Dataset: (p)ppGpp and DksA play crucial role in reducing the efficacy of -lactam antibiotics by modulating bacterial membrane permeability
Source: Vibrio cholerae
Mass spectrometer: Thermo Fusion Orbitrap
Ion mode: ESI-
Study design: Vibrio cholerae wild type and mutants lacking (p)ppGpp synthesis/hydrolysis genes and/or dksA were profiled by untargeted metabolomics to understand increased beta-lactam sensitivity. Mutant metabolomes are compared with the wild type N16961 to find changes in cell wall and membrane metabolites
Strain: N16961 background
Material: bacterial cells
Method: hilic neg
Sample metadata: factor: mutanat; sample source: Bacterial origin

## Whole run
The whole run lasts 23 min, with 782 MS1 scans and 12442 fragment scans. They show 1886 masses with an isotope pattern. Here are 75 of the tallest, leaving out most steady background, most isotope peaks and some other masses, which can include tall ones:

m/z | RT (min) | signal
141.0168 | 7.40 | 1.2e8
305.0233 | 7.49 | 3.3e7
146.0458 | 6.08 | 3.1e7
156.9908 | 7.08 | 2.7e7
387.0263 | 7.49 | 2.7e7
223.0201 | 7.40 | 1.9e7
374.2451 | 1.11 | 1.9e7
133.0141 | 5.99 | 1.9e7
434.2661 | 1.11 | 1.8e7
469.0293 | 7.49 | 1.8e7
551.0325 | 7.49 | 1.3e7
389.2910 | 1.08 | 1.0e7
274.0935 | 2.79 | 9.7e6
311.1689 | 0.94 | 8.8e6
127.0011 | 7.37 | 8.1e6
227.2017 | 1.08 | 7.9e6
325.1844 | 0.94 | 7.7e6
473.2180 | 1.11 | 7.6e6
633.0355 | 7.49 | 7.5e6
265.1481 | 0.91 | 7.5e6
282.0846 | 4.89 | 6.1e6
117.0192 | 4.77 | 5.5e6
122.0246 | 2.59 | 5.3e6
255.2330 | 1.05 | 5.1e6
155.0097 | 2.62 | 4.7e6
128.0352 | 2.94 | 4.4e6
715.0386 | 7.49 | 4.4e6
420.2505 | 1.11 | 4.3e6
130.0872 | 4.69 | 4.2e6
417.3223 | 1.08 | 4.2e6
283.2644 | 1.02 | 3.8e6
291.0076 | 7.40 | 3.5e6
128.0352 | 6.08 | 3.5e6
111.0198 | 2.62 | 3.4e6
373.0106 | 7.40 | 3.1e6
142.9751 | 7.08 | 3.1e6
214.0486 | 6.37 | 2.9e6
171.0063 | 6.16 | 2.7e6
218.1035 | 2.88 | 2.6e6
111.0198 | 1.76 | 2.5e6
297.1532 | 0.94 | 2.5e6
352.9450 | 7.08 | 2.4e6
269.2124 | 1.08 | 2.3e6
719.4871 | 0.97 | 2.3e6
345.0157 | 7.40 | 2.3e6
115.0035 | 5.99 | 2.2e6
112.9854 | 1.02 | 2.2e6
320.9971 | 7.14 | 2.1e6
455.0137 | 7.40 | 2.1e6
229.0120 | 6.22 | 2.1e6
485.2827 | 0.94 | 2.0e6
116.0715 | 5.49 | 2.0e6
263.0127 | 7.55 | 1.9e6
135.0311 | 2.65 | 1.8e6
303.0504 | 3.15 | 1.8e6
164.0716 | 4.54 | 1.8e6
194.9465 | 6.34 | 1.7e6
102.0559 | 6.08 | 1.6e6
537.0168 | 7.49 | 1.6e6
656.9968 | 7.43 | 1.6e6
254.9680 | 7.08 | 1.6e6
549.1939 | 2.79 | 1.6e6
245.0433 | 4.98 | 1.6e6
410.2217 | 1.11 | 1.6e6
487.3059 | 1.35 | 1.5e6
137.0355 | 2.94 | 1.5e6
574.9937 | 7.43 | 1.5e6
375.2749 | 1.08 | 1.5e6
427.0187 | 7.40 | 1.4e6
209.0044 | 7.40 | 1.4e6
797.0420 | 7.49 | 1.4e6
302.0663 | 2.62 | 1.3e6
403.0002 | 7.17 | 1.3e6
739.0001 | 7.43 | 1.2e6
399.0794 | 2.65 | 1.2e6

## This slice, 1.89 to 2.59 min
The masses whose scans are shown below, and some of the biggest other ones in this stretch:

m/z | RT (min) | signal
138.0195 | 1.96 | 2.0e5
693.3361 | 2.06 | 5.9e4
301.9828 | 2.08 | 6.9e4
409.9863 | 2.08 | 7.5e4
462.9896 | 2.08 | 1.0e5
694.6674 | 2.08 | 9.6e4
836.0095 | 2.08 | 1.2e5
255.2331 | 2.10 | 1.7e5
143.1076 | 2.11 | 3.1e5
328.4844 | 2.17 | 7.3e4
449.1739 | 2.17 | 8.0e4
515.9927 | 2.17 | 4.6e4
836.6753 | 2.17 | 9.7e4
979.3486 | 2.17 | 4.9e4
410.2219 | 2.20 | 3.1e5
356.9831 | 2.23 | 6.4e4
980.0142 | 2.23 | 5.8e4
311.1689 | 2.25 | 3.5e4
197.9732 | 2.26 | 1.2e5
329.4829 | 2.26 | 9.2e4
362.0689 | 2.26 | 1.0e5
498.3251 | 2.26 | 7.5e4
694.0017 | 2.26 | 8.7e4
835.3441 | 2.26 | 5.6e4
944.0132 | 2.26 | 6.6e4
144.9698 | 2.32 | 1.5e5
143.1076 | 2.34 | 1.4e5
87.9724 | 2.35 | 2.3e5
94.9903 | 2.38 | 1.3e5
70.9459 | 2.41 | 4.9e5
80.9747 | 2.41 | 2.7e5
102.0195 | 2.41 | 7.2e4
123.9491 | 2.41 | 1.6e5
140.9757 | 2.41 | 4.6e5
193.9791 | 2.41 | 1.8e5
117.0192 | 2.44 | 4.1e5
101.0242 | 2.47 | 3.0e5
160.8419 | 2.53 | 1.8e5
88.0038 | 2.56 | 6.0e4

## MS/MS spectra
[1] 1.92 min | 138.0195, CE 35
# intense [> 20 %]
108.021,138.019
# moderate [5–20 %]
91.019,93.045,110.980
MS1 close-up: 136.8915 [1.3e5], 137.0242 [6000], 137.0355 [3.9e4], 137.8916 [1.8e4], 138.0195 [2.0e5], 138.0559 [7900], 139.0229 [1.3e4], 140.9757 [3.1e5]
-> Ion C6H4NO3-, likely [M-H]- of C6H5NO3; structure open.

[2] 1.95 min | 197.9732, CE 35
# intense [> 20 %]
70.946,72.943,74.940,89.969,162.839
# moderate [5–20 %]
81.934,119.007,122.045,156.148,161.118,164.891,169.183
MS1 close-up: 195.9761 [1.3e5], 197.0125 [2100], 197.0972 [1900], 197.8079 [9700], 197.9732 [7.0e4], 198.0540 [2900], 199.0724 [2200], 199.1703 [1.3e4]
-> Likely inorganic or metal-containing ion. Estimated probability 0.80.

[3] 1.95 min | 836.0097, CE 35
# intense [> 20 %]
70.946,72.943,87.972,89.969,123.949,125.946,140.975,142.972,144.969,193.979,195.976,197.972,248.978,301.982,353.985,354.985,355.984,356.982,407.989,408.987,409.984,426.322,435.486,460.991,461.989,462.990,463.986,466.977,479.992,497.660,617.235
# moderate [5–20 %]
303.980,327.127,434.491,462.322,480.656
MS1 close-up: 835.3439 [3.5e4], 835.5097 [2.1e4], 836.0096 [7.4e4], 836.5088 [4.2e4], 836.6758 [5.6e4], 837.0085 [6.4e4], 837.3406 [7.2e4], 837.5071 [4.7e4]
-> Likely multiply charged ion. This ion alone may not settle the call. Estimated probability 0.90. The spectrum may be mixed.

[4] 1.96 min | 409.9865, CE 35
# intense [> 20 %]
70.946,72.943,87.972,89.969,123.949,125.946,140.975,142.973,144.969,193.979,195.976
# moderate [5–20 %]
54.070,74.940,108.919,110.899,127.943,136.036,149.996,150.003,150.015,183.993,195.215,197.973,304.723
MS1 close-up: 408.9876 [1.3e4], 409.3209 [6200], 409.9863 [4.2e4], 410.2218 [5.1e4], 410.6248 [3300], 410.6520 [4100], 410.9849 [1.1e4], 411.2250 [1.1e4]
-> Likely inorganic or metal-containing ion. Estimated probability 0.80. The spectrum may be mixed.

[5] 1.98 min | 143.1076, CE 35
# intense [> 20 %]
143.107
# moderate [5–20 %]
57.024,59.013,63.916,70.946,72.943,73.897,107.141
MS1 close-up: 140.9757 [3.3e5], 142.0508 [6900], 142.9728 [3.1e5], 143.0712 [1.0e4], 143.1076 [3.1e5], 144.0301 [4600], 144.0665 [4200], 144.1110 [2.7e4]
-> Ion formula probably C8H15O2-. The spectrum may be mixed.

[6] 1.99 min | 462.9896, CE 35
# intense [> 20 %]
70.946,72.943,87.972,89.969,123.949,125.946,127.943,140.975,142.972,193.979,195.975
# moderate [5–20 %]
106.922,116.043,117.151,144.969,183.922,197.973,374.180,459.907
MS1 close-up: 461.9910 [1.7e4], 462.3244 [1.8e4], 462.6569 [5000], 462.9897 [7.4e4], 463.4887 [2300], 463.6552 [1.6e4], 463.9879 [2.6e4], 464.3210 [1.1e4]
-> Likely inorganic or metal-containing ion. Estimated probability 0.80.

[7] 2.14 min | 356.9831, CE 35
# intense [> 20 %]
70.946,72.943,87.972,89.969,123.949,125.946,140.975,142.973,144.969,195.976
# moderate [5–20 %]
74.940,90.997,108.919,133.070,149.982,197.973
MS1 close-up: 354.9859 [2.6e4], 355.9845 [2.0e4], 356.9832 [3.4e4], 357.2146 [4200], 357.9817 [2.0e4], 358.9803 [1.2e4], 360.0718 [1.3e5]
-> Likely inorganic or metal-containing ion. Estimated probability 0.80.

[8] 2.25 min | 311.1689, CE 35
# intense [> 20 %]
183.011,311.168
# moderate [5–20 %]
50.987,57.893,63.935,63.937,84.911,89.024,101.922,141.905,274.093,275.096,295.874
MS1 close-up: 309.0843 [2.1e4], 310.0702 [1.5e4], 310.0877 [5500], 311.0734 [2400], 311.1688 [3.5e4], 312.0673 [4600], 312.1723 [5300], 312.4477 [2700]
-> Ion formula probably C17H27O3S-. This scan alone may not settle the call.

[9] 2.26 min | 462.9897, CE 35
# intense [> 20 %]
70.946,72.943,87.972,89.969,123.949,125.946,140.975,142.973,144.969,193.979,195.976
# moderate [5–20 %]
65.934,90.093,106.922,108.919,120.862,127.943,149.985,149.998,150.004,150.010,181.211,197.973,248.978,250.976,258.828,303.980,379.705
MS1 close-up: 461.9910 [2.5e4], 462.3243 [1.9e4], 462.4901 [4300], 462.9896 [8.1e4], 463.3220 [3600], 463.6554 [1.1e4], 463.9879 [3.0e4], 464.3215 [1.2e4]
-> Likely inorganic or metal-containing ion. Estimated probability 0.80.

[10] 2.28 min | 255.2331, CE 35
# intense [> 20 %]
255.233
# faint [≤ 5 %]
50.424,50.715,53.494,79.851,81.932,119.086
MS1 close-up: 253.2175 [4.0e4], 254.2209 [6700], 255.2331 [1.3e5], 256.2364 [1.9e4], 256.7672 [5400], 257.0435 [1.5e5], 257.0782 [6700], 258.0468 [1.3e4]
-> Ion formula probably C16H31O2-. This scan alone may not settle the call.

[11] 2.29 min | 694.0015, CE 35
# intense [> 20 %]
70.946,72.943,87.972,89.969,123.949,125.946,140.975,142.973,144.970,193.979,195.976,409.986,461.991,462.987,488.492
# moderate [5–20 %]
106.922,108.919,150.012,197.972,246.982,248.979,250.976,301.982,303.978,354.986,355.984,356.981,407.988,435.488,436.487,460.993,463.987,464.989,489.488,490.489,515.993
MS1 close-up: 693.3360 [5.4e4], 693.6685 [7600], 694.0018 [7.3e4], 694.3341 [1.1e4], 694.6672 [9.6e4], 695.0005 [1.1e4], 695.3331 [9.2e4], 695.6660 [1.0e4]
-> Likely inorganic or metal-containing ion. Estimated probability 0.80. The spectrum may be mixed.

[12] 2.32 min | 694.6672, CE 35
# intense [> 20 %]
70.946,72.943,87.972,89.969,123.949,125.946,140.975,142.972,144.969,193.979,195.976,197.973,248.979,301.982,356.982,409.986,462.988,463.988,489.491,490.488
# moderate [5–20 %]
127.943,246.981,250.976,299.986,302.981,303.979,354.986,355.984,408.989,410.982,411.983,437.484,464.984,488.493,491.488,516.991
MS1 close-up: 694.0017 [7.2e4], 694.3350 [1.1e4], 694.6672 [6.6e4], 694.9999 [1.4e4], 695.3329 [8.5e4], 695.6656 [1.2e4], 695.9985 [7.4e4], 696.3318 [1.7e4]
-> Likely inorganic or metal-containing ion. Estimated probability 0.80. The spectrum may be mixed.

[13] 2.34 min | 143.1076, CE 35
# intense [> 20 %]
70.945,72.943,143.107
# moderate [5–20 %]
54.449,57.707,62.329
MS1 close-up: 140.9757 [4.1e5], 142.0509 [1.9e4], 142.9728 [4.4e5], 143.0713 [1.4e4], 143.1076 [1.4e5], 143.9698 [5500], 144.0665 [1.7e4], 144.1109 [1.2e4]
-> Ion formula C8H15O2-; adduct and structure open. This scan alone may not settle the call. Much of the strong signal is not assigned to this ion. The spectrum may be mixed.

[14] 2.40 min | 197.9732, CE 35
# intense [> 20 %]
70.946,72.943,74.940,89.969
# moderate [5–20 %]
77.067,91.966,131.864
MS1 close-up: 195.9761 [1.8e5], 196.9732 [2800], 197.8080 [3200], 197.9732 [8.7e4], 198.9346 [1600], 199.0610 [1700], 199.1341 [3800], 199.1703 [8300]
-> Likely inorganic or metal-containing ion. Estimated probability 0.80.

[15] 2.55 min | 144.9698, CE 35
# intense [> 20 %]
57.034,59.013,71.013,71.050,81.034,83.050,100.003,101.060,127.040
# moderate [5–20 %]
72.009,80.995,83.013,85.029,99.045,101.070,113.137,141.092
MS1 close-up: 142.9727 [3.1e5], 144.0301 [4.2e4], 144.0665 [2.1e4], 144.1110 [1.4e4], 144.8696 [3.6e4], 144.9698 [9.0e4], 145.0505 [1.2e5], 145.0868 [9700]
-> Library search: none. No formula scored well. The spectrum may be mixed.

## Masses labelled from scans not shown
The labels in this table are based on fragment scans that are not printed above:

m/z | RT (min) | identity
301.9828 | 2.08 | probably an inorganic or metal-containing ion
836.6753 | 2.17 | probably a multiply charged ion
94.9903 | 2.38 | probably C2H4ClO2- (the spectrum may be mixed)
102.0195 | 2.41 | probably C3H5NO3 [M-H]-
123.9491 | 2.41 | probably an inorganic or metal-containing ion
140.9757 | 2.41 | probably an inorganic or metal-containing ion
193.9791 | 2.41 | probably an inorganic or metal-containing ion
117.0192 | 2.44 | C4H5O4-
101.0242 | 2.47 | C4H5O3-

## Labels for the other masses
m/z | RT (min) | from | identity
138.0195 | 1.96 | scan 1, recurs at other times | probably C6H5NO3 [M-H]- (perhaps background, or a peak's tail)
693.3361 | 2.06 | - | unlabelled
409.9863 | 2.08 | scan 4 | probably an inorganic or metal-containing ion
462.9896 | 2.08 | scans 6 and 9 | probably an inorganic or metal-containing ion
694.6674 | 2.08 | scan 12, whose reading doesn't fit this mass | unlabelled
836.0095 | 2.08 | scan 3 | probably a multiply charged ion
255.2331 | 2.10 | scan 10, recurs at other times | tentatively C16H31O2- (perhaps background, or a peak's tail)
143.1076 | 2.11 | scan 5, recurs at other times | tentatively C8H15O2- (the spectrum may be mixed) (perhaps background, or a peak's tail)
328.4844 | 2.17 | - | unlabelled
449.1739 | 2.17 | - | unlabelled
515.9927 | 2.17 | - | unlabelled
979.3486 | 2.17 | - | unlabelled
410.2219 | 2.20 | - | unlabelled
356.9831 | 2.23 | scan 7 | probably an inorganic or metal-containing ion
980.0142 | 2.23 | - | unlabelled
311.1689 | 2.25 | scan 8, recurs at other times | tentatively C17H27O3S- (perhaps background, or a peak's tail)
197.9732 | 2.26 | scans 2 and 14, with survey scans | probably an isotope peak of 195.9761
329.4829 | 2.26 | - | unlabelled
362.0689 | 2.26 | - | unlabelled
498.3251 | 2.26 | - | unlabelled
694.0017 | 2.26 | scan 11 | probably an inorganic or metal-containing ion
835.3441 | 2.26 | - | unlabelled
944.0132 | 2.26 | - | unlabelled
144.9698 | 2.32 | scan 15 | unlabelled
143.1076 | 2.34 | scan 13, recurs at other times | probably C8H15O2- (the spectrum may be mixed) (perhaps background, or a peak's tail)
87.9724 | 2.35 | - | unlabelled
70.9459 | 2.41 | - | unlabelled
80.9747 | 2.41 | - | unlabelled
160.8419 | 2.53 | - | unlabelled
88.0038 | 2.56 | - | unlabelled